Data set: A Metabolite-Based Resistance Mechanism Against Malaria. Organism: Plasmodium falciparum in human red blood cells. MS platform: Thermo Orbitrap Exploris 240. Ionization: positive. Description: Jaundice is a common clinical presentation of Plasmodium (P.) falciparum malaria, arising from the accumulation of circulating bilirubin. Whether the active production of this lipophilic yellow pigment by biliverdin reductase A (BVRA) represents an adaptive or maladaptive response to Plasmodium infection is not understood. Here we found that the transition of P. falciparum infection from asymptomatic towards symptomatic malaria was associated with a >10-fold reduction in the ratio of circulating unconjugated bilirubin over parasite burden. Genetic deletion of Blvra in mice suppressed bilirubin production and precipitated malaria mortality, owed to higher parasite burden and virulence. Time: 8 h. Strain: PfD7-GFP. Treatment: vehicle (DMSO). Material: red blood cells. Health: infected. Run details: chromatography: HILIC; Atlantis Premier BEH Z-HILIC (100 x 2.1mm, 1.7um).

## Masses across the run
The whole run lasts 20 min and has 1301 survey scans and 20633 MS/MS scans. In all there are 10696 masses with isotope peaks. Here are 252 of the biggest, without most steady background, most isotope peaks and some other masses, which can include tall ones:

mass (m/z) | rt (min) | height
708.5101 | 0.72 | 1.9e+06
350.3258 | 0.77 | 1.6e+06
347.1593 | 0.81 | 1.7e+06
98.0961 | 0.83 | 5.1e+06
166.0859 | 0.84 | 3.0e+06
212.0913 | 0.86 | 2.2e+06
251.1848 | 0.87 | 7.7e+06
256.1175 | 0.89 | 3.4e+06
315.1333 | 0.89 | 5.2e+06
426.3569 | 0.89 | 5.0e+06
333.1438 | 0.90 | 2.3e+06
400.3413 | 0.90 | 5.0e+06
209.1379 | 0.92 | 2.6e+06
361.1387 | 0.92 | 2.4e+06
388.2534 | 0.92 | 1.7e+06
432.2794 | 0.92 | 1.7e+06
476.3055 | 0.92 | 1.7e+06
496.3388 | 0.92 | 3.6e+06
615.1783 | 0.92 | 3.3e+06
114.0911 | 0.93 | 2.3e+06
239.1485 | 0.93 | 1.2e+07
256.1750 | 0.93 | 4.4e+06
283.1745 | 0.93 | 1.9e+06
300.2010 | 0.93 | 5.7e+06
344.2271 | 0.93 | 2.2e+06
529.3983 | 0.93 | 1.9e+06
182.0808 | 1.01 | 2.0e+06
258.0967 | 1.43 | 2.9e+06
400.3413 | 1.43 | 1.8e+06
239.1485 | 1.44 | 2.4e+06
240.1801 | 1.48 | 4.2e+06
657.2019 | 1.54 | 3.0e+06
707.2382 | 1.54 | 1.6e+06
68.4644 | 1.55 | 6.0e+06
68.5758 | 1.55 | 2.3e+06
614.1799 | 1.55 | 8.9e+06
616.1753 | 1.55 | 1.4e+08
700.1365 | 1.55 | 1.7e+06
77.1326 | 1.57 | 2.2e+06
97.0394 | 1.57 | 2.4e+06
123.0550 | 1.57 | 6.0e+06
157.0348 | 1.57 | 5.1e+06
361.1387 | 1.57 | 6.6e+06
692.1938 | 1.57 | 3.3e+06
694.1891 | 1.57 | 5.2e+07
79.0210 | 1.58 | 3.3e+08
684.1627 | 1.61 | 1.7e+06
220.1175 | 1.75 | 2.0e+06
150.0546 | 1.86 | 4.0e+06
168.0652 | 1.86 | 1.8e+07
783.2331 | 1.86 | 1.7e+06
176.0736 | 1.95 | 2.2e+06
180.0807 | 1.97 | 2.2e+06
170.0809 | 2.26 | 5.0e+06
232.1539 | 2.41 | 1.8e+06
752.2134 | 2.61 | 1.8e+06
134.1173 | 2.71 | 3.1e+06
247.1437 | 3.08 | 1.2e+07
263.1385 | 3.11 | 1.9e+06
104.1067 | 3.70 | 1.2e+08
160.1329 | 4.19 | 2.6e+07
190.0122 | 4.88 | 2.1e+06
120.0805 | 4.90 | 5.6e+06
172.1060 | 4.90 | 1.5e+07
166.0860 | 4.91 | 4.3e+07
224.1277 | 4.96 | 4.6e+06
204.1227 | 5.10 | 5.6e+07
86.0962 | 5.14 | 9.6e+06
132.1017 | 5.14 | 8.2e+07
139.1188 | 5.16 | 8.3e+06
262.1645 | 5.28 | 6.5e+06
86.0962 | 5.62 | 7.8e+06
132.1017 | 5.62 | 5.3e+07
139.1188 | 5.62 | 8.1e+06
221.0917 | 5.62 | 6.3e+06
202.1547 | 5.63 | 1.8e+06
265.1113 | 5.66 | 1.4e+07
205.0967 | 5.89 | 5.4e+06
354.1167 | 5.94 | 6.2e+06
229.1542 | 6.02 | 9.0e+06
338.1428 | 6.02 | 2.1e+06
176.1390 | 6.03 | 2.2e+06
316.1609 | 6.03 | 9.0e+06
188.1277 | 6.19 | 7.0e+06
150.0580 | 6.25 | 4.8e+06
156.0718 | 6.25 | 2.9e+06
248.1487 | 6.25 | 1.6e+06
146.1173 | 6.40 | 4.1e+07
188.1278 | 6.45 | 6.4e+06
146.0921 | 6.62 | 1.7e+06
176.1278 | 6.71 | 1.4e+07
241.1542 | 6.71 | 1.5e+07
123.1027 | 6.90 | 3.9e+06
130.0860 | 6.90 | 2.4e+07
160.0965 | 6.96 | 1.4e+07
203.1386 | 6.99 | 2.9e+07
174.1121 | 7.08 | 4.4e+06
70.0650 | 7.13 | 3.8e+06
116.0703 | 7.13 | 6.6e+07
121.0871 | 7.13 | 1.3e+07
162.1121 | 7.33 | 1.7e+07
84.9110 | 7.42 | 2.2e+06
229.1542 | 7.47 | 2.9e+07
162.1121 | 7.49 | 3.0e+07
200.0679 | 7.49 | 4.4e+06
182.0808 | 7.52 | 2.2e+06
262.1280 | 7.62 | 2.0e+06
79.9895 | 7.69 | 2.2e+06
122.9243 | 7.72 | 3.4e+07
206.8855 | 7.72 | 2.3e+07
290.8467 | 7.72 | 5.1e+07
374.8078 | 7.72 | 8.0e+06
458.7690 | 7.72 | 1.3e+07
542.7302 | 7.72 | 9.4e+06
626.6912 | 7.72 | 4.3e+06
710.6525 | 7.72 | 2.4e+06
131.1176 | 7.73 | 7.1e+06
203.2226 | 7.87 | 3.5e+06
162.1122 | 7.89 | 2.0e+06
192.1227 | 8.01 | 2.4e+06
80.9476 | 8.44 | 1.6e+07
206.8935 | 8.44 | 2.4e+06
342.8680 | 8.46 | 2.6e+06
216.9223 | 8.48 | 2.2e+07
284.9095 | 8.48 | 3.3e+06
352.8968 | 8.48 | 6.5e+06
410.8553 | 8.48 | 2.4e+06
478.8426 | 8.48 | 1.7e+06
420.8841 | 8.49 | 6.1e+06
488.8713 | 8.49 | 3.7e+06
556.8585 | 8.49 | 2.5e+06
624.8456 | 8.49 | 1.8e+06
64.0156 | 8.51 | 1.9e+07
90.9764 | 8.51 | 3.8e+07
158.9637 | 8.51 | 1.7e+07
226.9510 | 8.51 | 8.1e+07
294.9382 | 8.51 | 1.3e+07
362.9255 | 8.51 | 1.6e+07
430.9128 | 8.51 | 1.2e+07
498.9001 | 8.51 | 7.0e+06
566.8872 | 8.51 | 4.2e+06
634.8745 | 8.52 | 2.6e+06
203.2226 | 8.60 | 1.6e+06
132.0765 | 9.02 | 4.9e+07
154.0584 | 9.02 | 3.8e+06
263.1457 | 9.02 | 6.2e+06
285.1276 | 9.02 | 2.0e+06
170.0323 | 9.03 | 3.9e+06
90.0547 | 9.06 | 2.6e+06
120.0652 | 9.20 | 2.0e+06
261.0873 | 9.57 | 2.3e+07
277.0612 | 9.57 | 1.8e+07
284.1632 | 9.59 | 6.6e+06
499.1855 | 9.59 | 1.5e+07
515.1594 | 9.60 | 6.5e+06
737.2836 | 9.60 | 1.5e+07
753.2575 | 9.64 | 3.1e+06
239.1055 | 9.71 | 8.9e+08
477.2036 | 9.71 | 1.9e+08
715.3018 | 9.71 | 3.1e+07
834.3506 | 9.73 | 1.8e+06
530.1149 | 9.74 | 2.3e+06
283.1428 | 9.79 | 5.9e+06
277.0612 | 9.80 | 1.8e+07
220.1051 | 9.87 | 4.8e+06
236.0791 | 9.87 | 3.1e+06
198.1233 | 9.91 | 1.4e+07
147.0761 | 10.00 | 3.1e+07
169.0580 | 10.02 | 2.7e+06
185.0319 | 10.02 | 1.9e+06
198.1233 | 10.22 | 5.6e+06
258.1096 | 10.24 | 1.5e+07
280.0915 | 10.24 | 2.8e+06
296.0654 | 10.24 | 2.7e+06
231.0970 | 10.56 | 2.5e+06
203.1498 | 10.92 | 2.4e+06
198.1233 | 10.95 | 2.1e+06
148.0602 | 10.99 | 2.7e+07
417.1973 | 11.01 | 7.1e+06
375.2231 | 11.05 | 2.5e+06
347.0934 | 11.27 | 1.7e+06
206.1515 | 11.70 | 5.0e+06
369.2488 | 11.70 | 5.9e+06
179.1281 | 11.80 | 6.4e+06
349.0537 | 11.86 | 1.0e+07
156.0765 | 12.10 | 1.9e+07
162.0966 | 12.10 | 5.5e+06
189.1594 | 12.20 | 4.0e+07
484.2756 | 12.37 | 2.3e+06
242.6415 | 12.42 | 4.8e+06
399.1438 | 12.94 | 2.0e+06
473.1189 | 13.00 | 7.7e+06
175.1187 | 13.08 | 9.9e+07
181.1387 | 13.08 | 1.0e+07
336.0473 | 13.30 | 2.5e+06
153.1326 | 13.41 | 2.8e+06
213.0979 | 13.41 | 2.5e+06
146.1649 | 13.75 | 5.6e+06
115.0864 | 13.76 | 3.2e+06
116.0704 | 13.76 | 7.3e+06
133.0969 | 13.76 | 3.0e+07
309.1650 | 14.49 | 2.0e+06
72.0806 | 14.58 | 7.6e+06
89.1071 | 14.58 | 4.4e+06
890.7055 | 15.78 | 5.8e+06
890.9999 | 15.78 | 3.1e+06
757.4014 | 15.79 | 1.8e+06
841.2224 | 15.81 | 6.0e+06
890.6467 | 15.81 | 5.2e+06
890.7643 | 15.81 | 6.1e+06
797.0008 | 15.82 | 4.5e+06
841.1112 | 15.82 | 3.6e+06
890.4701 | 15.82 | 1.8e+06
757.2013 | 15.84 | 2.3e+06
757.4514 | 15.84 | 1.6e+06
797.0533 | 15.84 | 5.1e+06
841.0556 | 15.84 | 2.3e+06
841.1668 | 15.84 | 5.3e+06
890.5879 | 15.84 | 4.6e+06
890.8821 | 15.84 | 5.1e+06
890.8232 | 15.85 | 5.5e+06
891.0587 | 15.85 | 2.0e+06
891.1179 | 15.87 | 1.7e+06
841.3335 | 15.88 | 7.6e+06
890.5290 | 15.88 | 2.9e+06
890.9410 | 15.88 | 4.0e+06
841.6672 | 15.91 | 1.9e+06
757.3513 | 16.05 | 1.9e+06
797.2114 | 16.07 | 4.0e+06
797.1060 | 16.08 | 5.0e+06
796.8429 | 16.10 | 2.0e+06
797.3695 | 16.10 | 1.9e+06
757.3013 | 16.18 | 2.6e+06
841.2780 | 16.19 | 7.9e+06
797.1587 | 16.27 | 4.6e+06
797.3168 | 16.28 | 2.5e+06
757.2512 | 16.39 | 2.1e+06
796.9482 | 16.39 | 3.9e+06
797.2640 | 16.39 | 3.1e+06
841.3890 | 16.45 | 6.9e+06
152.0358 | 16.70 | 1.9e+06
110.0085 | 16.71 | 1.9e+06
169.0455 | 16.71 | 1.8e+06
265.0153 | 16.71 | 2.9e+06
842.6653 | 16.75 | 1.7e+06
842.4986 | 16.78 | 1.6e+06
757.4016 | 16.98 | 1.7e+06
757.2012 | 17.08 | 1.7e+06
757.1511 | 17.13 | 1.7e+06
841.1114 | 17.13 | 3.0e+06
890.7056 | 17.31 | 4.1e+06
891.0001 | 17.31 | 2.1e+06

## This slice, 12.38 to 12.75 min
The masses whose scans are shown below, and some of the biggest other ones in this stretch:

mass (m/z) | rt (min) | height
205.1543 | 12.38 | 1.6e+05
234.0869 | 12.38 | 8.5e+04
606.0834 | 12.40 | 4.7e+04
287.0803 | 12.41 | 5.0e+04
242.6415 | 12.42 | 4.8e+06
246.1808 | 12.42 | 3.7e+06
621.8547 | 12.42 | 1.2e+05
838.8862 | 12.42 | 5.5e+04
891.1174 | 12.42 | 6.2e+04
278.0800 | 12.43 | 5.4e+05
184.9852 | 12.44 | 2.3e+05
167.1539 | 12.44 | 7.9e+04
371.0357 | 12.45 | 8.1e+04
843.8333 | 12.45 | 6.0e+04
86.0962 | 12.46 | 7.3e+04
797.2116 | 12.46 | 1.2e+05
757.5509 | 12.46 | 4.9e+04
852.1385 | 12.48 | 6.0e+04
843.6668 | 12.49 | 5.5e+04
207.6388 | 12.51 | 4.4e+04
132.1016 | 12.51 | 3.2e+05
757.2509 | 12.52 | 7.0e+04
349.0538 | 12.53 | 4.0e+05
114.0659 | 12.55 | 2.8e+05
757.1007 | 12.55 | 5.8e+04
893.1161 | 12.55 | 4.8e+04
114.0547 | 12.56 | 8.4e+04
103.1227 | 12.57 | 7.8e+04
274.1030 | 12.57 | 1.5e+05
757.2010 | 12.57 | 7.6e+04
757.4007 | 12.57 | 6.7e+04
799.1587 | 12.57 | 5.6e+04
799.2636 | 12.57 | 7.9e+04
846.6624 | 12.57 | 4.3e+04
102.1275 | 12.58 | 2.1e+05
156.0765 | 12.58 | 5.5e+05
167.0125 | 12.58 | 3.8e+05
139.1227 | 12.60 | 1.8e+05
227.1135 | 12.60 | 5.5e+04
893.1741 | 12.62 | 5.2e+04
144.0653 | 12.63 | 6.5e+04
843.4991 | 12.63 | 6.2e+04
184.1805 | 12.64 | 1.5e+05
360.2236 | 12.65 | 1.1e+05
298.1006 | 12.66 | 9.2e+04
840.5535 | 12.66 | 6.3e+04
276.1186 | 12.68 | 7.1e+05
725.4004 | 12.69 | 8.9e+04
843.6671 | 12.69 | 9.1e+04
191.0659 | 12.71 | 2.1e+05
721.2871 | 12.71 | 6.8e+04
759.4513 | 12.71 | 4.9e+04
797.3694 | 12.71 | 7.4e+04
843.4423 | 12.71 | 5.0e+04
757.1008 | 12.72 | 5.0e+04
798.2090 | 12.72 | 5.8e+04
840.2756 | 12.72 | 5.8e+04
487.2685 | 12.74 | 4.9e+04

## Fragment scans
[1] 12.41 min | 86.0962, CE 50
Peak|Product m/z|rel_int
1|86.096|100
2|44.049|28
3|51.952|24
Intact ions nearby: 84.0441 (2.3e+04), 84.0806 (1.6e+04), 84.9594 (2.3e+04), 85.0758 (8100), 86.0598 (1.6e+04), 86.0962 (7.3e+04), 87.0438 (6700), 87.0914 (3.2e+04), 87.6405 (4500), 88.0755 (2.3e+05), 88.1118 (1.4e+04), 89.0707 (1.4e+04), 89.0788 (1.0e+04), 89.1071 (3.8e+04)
Neutral losses: C3H6 to 44.049. Ion C5H12N+, likely [M+H]+ of C5H11N; structure open. This scan alone may not settle the call. (p = 0.82).
Ranked candidates:
Piperidine, C1CCNCC1 as [M+H]+ (0.28)
4-aminopentan-2-ol, CC(N)CC(C)O as [M+H-H2O]+ (0.05)
3-methylbutan-1-imine, CC(C)CC=N as [M+H]+ (0.03)
something else (0.64)

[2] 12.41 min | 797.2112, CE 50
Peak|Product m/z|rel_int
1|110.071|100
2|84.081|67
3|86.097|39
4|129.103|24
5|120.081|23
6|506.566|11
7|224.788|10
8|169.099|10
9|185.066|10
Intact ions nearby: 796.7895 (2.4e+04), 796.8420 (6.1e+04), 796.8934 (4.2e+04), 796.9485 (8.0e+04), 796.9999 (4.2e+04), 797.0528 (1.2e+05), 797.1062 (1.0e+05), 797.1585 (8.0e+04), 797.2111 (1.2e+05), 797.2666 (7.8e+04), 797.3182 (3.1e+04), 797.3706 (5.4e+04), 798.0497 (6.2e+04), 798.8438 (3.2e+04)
Fragments with one fitting formula: 120.081 C8H10N+, 110.071 C5H8N3+, 86.097 C5H12N+, 84.081 C5H10N+. The spectrum may be mixed.

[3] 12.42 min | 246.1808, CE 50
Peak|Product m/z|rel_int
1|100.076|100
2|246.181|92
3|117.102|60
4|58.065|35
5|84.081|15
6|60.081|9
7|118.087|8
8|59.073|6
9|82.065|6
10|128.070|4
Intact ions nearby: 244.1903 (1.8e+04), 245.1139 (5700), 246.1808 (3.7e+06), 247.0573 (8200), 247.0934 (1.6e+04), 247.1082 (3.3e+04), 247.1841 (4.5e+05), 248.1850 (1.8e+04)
Composition C11H24N3O3+; not identified further. (p = 1.00). Likely class: Carboxylic acids and derivatives.
Ranked candidates for C11H24N3O3 [M]+:
C[N+](C)(C)CC(=O)NCCCCC(N)C(=O)O (0.22)
C[N+](C)(C)CC(=O)NC(CCCCN)C(=O)O (in silico) (0.12)
something else (0.66)

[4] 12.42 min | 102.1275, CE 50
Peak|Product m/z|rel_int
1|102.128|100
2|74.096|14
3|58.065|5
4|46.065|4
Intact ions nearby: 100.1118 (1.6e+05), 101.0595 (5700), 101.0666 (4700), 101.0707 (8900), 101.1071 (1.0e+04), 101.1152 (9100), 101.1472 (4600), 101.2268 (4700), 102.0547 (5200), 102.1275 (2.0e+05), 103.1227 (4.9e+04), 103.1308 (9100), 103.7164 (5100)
Neutral losses: C2H4 to 74.096, C4H8 to 46.065. Peaks explained: 74.096 C4H12N+, 58.065 C3H8N+, 46.065 C2H8N+. Likely Triethylamine, CCN(CC)CC (C6H15N, [M+H]+). (p = 0.71).
Ranked candidates for C6H15N [M+H]+:
Triethylamine, CCN(CC)CC (0.71)
something else (0.29)

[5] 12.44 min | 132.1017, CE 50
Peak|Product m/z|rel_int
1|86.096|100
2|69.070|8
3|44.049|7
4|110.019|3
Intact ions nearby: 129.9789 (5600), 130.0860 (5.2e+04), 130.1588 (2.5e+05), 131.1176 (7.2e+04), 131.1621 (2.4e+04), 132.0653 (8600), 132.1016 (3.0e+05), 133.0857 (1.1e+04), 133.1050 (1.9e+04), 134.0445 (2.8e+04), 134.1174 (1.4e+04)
Neutral losses: CH2O2 to 86.096. [M+H]+ of C6H13NO2; probably Leucine, CC(C)CC(N)C(=O)O or a near isomer. (p = 0.82) Likely class: Carboxylic acids and derivatives.

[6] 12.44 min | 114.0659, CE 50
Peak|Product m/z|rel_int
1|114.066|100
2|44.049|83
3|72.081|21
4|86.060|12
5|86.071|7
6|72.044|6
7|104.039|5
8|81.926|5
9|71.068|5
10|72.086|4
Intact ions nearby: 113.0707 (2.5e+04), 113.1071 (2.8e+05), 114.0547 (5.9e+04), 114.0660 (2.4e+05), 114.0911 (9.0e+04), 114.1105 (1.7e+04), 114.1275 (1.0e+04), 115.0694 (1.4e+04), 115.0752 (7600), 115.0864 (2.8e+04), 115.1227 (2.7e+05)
Likely Creatinine, CN1CC(=O)NC1=N (C4H7N3O, [M+H]+). (p = 0.85). Likely class: Carboxylic acids and derivatives.
Ranked candidates for C4H7N3O [M+H]+:
Creatinine, CN1CC(=O)NC1=N (0.85)
something else (0.15)

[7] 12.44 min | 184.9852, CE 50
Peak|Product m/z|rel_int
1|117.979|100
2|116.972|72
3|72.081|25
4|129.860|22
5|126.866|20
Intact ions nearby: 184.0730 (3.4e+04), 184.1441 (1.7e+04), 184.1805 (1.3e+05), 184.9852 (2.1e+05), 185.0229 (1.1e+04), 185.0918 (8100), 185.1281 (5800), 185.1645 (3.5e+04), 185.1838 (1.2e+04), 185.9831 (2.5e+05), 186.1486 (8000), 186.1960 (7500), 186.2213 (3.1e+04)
Reads as inorganic or metal-containing ion. (p = 0.65)

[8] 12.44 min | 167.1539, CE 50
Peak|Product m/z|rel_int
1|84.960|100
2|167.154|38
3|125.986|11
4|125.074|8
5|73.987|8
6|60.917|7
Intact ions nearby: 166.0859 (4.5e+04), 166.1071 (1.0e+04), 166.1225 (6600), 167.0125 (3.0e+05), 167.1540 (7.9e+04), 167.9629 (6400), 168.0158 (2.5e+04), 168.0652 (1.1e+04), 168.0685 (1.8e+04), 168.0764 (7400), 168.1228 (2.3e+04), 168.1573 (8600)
Reads as inorganic or metal-containing ion. This scan alone may not settle the call. (p = 0.78) The spectrum may be mixed.

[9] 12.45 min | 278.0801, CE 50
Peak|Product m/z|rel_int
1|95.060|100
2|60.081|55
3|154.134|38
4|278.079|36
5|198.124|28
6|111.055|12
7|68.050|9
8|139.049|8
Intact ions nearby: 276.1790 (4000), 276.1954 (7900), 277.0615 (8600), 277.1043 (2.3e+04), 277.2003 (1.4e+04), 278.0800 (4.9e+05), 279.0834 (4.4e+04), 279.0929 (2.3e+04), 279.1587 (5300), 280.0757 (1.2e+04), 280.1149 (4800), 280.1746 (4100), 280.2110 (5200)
Ion C9H16N3O5S+, likely [M]+ of C9H16N3O5S; structure open. (p = 0.93). Likely class: Carboxylic acids and derivatives.
Ranked candidates:
C[N+](C)(C)C(Cc1cnc(S(=O)(=O)O)[nH]1)C(=O)[O-] as [M]+ (0.15)
C[N+](C)(C)C(Cc1cn(S(=O)(=O)O)cn1)C(=O)O as [M]+ (in silico) (0.09)
something else (0.76)

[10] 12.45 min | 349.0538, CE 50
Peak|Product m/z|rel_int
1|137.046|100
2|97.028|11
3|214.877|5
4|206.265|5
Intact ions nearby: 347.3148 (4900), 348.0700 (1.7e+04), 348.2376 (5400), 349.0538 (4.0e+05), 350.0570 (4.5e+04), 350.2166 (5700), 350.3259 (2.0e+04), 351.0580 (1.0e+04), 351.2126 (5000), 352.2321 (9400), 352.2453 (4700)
Tentatively Inosine-5'-monophosphate, O=c1nc[nH]c2c1ncn2C1OC(COP(=O)(O)O)C(O)C1O (C10H13N4O8P, [M+H]+). (p = 0.56).
Ranked candidates for C10H13N4O8P [M+H]+:
Inosine-5'-monophosphate, O=c1nc[nH]c2c1ncn2C1OC(COP(=O)(O)O)C(O)C1O (0.56)
Inosine 2'-phosphate, O=c1nc[nH]c2c1ncn2C1OC(CO)C(O)C1OP(=O)(O)O (0.05)
O=P(O)(O)OCC1OC(n2cnc3nc(O)ncc32)C(O)C1O (0.04)
something else (0.35)

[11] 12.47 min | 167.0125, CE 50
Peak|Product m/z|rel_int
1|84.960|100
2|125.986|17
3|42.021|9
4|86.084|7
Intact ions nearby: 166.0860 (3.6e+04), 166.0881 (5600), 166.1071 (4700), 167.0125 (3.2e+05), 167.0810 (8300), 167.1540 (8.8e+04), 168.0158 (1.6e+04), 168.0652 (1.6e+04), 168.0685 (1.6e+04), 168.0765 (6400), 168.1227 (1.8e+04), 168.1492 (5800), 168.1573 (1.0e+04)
Reads as inorganic or metal-containing ion. (p = 0.65)

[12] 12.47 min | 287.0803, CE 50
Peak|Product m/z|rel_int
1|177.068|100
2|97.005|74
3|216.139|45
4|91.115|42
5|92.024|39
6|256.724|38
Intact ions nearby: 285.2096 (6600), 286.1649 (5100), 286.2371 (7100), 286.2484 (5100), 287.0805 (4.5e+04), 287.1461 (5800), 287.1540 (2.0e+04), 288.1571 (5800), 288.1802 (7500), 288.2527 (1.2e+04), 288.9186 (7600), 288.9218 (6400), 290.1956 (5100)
Tentatively CCC1(COP(C)(=O)OC)COP(C)(=O)OC1 (C9H20O6P2, [M+H]+). This scan alone may not settle the call. (p = 0.66).
Ranked candidates for C9H20O6P2 [M+H]+:
CCC1(COP(C)(=O)OC)COP(C)(=O)OC1 (0.66)
something else (0.34)

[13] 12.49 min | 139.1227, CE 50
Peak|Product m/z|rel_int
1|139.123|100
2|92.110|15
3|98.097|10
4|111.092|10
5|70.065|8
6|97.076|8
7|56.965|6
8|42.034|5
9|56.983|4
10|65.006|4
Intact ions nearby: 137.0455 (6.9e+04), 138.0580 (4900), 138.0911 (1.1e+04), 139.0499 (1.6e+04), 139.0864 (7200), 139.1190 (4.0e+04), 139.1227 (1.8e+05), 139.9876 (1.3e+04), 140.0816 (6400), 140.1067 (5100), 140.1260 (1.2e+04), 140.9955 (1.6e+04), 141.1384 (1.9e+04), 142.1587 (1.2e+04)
Neutral losses: C2H4 to 111.092, C3H6 to 97.076. Assigned product ions: 111.092 C6H11N2+, 98.097 C6H12N+, 97.076 C5H9N2+, 70.065 C4H8N+. Composition C8H15N2+; not identified further. (p = 1.00)

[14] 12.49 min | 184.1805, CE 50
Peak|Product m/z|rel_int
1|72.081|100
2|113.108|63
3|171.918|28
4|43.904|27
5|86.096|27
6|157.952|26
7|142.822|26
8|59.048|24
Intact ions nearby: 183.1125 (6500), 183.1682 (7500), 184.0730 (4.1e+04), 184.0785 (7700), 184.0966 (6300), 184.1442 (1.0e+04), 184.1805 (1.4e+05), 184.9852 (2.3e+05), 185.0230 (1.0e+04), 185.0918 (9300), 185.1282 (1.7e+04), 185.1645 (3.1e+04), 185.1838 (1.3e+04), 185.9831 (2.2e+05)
Ion formula probably C10H22N3+. (p = 0.61).
Ranked candidates for C10H21N3 [M+H]+:
N-(2-piperazin-2-ylethyl)butan-2-imine, CCC(C)=NCCC1CNCCN1 (0.14)
something else (0.86)

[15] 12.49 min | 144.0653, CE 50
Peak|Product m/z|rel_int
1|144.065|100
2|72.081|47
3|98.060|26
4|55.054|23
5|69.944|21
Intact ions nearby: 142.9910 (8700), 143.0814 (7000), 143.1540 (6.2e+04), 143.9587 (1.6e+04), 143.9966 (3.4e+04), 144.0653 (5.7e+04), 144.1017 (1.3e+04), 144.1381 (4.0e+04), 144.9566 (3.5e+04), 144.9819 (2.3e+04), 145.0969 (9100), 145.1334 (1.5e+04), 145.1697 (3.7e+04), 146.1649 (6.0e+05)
Neutral losses: CH2O2 to 98.060. Ion C6H10NO3+, likely [M+H]+ of C6H9NO3; structure open. (p = 0.83) The spectrum may be mixed.
Ranked candidates for C6H9NO3 [M+H]+:
Trimethadione, CN1C(=O)OC(C)(C)C1=O (0.32)
4-hydroxy-5,5-dimethylpyrrolidine-2,3-dione, CC1(C)NC(=O)C(=O)C1O (0.04)
3-amino-3,4-dimethyloxolane-2,5-dione, CC1C(=O)OC(=O)C1(C)N (0.03)
something else (0.61)

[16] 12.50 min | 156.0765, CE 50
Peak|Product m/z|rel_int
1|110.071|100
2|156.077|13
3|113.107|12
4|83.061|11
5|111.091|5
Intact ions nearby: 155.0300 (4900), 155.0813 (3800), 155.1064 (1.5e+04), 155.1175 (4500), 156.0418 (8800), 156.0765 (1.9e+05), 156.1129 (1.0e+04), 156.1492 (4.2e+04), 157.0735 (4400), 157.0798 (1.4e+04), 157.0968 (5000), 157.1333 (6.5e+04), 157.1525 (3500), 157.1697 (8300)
Neutral losses: CH2O2 to 110.071. Likely histidine, NC(Cc1c[nH]cn1)C(=O)O (C6H9N3O2, [M+H]+). (p = 0.85). Likely class: Carboxylic acids and derivatives.
Ranked candidates for C6H9N3O2 [M+H]+:
histidine, NC(Cc1c[nH]cn1)C(=O)O (0.85)
something else (0.15)

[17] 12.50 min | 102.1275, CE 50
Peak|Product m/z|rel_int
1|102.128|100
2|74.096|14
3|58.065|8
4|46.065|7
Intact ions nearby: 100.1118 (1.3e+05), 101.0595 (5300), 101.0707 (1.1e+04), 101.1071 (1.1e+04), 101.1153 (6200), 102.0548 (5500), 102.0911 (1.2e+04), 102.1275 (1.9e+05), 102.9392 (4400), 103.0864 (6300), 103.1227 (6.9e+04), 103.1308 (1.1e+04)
Neutral losses: C2H4 to 74.096, C4H8 to 46.065. Likely Triethylamine, CCN(CC)CC (C6H15N, [M+H]+). (p = 0.71). Likely class: Organonitrogen compounds.
Ranked candidates for C6H15N [M+H]+:
Triethylamine, CCN(CC)CC (0.71)
something else (0.29)

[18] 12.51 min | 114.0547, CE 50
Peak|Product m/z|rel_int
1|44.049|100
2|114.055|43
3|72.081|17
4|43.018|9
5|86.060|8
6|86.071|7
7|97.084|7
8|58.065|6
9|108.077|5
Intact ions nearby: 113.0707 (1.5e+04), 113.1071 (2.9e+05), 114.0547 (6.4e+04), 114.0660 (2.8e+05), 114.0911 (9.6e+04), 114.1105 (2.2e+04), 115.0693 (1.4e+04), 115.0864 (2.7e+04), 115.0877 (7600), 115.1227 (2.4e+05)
Assigned ions: 86.060 C4H8NO+, 44.049 C2H6N+, 43.018 C2H3O+. Composition C5H8NO2+; not identified further. (p = 1.00) The spectrum may be mixed.
Ranked candidates:
N-acetylalanine, CC(=O)NC(C)C(=O)O as [M+H-H2O]+ (0.27)
1-methylpyrrole-2,4-diol, Cn1cc(O)cc1O as [M+H]+ (0.04)
something else (0.69)

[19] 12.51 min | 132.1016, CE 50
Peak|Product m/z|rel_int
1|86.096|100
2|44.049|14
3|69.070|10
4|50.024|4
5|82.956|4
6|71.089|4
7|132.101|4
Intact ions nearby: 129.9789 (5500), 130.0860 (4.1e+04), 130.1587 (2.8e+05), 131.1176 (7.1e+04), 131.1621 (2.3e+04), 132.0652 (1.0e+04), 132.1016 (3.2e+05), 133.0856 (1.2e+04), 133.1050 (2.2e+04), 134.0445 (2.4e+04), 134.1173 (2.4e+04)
Neutral losses: CH2O2 to 86.096. [M+H]+ of C6H13NO2; probably Leucine, CC(C)CC(N)C(=O)O or a near isomer. (p = 0.81)

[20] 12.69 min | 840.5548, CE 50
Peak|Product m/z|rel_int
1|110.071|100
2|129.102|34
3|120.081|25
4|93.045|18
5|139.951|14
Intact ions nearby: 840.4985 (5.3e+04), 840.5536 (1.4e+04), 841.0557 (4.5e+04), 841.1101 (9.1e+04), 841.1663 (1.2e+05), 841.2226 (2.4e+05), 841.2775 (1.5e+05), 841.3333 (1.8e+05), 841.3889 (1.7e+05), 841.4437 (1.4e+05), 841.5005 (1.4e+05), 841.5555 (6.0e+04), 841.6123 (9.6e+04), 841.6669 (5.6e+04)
Fragments with one fitting formula: 129.102 C6H13N2O+, 120.081 C8H10N+, 110.071 C5H8N3+, 93.045 C5H5N2+. The spectrum may be mixed.

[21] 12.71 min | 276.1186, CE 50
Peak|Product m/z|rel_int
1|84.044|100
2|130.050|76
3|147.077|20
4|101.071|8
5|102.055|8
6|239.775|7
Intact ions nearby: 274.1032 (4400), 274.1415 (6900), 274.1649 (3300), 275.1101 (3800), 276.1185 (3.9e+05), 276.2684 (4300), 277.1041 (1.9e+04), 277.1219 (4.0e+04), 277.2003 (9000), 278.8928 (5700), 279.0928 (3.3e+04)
Assigned ions: 147.077 C5H11N2O3+, 130.050 C5H8NO3+, 84.044 C4H6NO+. Composition C10H18N3O6+; not identified further. (p = 1.00) Likely class: Carboxylic acids and derivatives.

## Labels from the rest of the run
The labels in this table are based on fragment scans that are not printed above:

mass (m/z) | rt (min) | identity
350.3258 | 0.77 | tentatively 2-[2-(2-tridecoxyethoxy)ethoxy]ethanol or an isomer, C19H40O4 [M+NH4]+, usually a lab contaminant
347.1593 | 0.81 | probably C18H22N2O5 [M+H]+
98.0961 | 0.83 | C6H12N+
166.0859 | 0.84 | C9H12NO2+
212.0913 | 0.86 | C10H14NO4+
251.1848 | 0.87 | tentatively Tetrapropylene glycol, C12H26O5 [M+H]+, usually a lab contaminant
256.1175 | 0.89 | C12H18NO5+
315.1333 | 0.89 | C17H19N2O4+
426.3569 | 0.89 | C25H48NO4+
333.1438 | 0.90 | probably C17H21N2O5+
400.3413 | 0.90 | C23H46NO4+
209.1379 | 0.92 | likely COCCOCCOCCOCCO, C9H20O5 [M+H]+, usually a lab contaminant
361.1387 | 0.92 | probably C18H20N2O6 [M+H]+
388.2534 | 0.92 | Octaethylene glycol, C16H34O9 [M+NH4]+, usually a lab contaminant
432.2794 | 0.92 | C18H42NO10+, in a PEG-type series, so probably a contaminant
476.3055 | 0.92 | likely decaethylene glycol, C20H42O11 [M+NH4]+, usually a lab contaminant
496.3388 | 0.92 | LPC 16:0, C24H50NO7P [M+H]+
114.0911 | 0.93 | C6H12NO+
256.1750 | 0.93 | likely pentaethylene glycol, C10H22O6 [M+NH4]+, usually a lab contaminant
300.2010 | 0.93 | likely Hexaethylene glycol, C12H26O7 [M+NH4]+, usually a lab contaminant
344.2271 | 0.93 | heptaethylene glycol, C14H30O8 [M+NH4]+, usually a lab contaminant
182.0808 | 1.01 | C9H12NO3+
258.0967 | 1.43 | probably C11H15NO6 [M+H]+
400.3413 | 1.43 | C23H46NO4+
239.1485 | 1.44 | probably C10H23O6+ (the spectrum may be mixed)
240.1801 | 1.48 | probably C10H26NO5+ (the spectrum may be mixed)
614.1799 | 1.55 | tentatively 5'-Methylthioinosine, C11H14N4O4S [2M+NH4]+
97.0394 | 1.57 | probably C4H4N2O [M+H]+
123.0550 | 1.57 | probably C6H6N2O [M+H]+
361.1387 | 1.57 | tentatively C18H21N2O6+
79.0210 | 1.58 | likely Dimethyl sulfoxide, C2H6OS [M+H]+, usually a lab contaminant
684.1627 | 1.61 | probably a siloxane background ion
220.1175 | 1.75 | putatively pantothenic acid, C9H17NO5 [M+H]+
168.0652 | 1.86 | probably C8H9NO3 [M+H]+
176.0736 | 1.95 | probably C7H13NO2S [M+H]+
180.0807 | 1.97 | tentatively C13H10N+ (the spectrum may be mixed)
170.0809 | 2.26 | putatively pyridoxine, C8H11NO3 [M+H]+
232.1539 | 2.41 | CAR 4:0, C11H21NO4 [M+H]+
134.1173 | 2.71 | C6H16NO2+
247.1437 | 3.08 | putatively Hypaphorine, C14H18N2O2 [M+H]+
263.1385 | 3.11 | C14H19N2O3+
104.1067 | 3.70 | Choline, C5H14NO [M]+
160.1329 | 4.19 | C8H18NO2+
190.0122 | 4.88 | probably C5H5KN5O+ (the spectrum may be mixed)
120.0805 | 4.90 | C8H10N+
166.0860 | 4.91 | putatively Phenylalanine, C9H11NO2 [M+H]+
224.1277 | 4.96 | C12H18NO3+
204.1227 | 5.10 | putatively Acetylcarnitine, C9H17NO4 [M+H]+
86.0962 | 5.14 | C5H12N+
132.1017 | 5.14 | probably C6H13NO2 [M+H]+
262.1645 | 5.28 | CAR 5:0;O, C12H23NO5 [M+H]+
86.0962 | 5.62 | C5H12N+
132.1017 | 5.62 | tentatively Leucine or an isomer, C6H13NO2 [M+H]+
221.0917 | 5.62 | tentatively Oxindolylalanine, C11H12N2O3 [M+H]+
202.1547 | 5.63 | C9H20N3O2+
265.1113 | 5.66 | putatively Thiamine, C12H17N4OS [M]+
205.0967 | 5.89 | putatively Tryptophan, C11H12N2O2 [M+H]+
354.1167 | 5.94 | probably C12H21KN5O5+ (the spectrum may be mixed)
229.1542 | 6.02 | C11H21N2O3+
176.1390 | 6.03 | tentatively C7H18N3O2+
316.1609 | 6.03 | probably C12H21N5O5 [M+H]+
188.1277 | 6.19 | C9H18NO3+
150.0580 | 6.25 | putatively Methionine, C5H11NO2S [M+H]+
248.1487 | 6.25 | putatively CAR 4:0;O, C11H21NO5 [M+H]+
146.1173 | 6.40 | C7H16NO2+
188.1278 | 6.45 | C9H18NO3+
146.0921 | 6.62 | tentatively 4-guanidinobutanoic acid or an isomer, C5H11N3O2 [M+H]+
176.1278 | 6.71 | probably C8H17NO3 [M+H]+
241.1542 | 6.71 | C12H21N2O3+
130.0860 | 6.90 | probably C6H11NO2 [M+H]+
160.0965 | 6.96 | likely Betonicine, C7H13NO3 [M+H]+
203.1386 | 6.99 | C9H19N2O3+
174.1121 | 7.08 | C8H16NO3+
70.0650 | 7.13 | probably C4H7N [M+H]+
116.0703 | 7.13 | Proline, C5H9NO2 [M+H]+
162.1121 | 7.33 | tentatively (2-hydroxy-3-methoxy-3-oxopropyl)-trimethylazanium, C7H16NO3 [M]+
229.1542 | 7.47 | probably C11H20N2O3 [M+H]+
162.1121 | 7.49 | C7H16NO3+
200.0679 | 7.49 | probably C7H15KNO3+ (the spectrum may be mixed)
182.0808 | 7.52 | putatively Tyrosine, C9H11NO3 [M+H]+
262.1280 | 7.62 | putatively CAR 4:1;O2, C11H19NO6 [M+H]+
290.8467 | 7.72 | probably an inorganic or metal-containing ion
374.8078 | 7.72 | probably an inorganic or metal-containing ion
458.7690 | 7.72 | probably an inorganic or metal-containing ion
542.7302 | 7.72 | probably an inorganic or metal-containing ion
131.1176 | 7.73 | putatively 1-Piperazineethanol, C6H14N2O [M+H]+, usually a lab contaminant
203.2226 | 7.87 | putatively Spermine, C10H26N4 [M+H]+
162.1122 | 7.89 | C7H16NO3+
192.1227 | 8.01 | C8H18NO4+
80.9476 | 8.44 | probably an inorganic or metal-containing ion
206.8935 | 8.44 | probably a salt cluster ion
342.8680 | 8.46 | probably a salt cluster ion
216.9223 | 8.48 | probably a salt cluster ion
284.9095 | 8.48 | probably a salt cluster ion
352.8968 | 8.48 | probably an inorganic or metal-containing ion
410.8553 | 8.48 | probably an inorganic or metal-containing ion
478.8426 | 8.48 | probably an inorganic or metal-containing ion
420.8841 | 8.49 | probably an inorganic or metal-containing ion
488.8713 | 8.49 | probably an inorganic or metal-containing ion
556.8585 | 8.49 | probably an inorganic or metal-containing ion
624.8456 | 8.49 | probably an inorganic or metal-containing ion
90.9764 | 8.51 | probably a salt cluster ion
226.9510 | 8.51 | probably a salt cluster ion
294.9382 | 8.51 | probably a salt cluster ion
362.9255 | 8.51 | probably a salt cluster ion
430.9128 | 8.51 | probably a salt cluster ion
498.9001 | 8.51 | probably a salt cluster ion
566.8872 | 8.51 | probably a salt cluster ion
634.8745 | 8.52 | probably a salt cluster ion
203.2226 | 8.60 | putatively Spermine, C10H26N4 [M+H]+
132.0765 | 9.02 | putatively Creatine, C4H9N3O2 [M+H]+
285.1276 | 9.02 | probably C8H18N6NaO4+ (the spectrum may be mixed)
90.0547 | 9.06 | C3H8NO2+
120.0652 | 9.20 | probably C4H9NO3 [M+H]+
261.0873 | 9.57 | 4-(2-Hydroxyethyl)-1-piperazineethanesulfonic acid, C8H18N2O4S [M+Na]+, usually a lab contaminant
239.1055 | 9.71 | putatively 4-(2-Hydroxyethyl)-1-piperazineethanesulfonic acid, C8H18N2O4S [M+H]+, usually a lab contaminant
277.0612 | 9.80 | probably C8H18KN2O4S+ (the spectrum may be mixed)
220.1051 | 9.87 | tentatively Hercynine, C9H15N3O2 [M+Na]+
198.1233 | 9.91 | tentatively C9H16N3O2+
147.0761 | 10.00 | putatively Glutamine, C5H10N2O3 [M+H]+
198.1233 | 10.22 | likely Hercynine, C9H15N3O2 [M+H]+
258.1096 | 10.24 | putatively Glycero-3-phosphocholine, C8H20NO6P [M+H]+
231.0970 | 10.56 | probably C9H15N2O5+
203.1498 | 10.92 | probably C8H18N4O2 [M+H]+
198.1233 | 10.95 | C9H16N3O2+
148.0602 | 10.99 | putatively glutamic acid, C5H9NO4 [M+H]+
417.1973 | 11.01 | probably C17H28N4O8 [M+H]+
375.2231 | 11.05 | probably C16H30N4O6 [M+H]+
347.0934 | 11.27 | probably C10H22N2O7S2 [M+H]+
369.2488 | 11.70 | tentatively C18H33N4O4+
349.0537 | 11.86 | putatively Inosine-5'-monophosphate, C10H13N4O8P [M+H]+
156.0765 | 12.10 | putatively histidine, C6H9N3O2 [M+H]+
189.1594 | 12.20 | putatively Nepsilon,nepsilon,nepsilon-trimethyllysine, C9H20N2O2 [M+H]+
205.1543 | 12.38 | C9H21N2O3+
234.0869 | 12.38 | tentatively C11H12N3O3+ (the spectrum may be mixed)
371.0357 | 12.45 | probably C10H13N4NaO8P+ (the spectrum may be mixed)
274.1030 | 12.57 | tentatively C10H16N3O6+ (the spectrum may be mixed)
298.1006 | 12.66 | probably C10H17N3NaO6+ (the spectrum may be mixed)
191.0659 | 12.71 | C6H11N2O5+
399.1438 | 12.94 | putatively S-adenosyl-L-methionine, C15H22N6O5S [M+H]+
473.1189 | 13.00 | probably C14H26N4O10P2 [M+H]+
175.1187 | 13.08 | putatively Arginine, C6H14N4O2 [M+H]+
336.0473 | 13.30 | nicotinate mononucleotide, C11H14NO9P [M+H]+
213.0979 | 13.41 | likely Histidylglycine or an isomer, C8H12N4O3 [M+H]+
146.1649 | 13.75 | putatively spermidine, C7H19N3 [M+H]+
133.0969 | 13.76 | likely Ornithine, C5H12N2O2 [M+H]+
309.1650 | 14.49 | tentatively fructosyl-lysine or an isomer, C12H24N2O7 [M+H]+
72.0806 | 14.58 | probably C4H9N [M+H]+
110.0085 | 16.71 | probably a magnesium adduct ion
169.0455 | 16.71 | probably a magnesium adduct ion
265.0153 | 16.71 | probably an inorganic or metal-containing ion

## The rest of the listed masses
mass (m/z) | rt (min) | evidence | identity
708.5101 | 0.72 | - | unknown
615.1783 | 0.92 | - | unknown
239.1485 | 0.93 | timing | probably [M+H]+ of the molecule that gives 256.1750 (likely pentaethylene glycol), usually a lab contaminant
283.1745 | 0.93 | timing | probably [M+H]+ of the molecule that gives 300.2010 (likely Hexaethylene glycol), usually a lab contaminant
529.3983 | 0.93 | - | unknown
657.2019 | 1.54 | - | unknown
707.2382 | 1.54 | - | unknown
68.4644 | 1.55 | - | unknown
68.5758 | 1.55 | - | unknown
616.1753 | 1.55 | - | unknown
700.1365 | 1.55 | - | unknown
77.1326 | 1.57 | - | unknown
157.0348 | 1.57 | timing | probably [2M+H]+ of the molecule that gives 79.0210 (likely Dimethyl sulfoxide), usually a lab contaminant
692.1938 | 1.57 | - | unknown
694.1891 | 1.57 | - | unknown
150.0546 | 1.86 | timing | probably [M+H-H2O]+ of the molecule that gives 168.0652 (C8H9NO3)
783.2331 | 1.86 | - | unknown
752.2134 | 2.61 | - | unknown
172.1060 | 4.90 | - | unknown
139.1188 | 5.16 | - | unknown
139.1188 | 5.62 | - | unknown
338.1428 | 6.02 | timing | probably [M+Na]+ of the molecule that gives 316.1609 (C12H21N5O5)
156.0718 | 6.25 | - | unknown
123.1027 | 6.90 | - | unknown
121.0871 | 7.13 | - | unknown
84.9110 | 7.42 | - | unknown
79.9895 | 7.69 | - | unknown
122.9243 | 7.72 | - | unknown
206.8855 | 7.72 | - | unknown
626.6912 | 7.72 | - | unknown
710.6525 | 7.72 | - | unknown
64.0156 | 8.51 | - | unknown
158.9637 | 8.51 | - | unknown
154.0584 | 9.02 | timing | probably [M+Na]+ of the molecule that gives 132.0765 (putatively Creatine)
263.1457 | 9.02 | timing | probably [2M+H]+ of the molecule that gives 132.0765 (putatively Creatine)
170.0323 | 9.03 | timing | probably [M+K]+ of the molecule that gives 132.0765 (putatively Creatine)
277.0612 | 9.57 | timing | probably [M+K]+ of the molecule that gives 261.0873 (C8H18N2O4S), usually a lab contaminant
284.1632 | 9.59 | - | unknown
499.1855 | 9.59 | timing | probably [2M+Na]+ of the molecule that gives 261.0873 (C8H18N2O4S), usually a lab contaminant
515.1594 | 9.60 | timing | probably [2M+K]+ of the molecule that gives 261.0873 (C8H18N2O4S), usually a lab contaminant
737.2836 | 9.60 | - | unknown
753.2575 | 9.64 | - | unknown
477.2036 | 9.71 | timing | probably [2M+H]+ of the molecule that gives 239.1055 (C8H18N2O4S), usually a lab contaminant
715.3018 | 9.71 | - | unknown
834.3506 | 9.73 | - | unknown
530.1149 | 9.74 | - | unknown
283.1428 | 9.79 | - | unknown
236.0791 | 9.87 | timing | probably [M+K]+ of the molecule that gives 220.1051 (tentatively Hercynine)
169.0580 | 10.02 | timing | probably [M+Na]+ of the molecule that gives 147.0761 (putatively Glutamine)
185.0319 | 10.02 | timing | probably [M+K]+ of the molecule that gives 147.0761 (putatively Glutamine)
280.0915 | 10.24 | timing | probably [M+Na]+ of the molecule that gives 258.1096 (putatively Glycero-3-phosphocholine)
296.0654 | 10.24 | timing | probably [M+K]+ of the molecule that gives 258.1096 (putatively Glycero-3-phosphocholine)
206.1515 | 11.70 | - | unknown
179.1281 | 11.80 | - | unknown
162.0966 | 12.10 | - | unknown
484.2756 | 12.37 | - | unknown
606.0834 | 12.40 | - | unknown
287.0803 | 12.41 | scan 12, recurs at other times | tentatively CCC1(COP(C)(=O)OC)COP(C)(=O)OC1, C9H20O6P2 [M+H]+, usually a lab contaminant (perhaps background, or a peak's tail)
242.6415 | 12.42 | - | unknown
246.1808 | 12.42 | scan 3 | C11H24N3O3+
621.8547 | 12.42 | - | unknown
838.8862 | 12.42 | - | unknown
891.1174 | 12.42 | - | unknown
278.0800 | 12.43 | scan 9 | probably C9H16N3O5S [M]+
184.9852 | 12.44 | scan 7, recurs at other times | probably an inorganic or metal-containing ion (perhaps background, or a peak's tail)
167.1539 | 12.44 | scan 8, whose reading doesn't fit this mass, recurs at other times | unknown (perhaps background, or a peak's tail)
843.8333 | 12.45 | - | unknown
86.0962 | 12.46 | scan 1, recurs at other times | probably C5H11N [M+H]+ (perhaps background, or a peak's tail)
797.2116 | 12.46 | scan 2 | unknown
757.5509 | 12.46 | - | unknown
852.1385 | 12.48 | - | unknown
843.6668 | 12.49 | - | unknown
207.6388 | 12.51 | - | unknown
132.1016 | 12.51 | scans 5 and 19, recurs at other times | likely Leucine or an isomer, C6H13NO2 [M+H]+ (perhaps background, or a peak's tail)
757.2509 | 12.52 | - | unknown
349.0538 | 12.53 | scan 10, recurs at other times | tentatively Inosine-5'-monophosphate, C10H13N4O8P [M+H]+ (perhaps background, or a peak's tail)
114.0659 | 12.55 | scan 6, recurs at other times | likely Creatinine, C4H7N3O [M+H]+ (perhaps background, or a peak's tail)
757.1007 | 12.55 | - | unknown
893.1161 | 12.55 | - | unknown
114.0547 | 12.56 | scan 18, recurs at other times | C5H8NO2+ (the spectrum may be mixed) (perhaps background, or a peak's tail)
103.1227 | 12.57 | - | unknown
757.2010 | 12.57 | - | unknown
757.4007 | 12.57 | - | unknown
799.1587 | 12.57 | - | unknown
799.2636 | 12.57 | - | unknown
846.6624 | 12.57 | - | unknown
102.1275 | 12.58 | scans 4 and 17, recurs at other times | likely Triethylamine, C6H15N [M+H]+, usually a lab contaminant (perhaps background, or a peak's tail)
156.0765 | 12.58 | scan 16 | likely histidine, C6H9N3O2 [M+H]+
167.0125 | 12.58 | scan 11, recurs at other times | probably an inorganic or metal-containing ion (perhaps background, or a peak's tail)
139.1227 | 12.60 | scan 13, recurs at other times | C8H15N2+ (perhaps background, or a peak's tail)
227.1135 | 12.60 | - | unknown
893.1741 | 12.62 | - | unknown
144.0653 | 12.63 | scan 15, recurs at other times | probably C6H9NO3 [M+H]+ (the spectrum may be mixed) (perhaps background, or a peak's tail)
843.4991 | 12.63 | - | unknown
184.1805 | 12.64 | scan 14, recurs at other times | tentatively C10H22N3+ (perhaps background, or a peak's tail)
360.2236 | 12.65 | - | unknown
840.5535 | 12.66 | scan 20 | unknown
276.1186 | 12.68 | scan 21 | C10H18N3O6+
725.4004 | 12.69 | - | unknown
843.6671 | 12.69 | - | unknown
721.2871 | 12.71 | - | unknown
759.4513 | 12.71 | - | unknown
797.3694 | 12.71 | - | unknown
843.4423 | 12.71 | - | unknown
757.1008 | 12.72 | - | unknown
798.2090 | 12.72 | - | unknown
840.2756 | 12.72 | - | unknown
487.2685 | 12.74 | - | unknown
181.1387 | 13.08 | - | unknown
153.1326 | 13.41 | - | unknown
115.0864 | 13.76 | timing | probably [M+H-H2O]+ of the molecule that gives 133.0969 (likely Ornithine)
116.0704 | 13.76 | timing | probably [M+H-NH3]+ of the molecule that gives 133.0969 (likely Ornithine)
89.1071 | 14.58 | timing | probably [M+NH4]+ of the molecule that gives 72.0806 (C4H9N)
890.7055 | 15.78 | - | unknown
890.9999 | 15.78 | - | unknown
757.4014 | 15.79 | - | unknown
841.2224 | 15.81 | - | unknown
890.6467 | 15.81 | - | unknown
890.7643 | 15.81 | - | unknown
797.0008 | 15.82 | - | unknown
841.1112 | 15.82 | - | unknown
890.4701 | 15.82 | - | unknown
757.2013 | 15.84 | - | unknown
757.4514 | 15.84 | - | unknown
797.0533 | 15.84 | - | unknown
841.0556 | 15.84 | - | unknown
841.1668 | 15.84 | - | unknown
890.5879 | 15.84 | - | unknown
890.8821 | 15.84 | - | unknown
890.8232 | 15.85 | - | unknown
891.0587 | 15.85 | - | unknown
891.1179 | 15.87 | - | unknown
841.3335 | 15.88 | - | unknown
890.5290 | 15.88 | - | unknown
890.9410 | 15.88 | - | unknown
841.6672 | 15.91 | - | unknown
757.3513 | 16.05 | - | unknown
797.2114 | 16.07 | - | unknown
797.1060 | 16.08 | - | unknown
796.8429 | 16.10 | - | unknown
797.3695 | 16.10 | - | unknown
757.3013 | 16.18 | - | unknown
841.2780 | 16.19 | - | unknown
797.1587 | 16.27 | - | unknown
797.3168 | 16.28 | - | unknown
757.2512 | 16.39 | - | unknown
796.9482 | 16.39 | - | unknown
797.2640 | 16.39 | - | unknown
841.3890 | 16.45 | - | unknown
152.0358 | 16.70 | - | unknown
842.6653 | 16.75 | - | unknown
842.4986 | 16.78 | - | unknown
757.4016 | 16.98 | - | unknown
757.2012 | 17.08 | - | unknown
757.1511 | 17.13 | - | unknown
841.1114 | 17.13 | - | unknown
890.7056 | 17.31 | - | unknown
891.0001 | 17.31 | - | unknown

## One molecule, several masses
- At 0.93 min, 2 masses probably come from one molecule, likely Hexaethylene glycol (C12H26O7), usually a lab contaminant: 300.2010 [M+NH4]+ and 283.1745 [M+H]+.
- At 0.93 min, 2 masses probably come from one molecule, likely pentaethylene glycol (C10H22O6), usually a lab contaminant: 256.1750 [M+NH4]+ and 239.1485 [M+H]+.
- At 1.58 min, 2 masses probably come from one molecule, likely Dimethyl sulfoxide (C2H6OS), usually a lab contaminant: 79.0210 [M+H]+ and 157.0348 [2M+H]+.
- At 1.86 min, 2 masses probably come from one molecule, C8H9NO3: 168.0652 [M+H]+ and 150.0546 [M+H-H2O]+.
- At 6.03 min, 2 masses probably come from one molecule, C12H21N5O5: 316.1609 [M+H]+ and 338.1428 [M+Na]+.
- At 9.02 min, 4 masses probably come from one molecule, putatively Creatine (C4H9N3O2): 132.0765 [M+H]+, 154.0584 [M+Na]+, 170.0323 [M+K]+ and 263.1457 [2M+H]+.
- At 9.57 min, 4 masses probably come from one molecule, 4-(2-Hydroxyethyl)-1-piperazineethanesulfonic acid (C8H18N2O4S), usually a lab contaminant: 261.0873 [M+Na]+, 277.0612 [M+K]+, 499.1855 [2M+Na]+ and 515.1594 [2M+K]+.
- At 9.71 min, 2 masses probably come from one molecule, putatively 4-(2-Hydroxyethyl)-1-piperazineethanesulfonic acid (C8H18N2O4S), usually a lab contaminant: 239.1055 [M+H]+ and 477.2036 [2M+H]+.
- At 9.87 min, 2 masses probably come from one molecule, tentatively Hercynine (C9H15N3O2): 220.1051 [M+Na]+ and 236.0791 [M+K]+.
- At 10.00 min, 3 masses probably come from one molecule, putatively Glutamine (C5H10N2O3): 147.0761 [M+H]+, 169.0580 [M+Na]+ and 185.0319 [M+K]+.
- At 10.24 min, 3 masses probably come from one molecule, putatively Glycero-3-phosphocholine (C8H20NO6P): 258.1096 [M+H]+, 280.0915 [M+Na]+ and 296.0654 [M+K]+.
- At 13.76 min, 3 masses probably come from one molecule, likely Ornithine (C5H12N2O2): 133.0969 [M+H]+, 115.0864 [M+H-H2O]+ and 116.0704 [M+H-NH3]+.
- At 14.58 min, 2 masses probably come from one molecule, C4H9N: 72.0806 [M+H]+ and 89.1071 [M+NH4]+.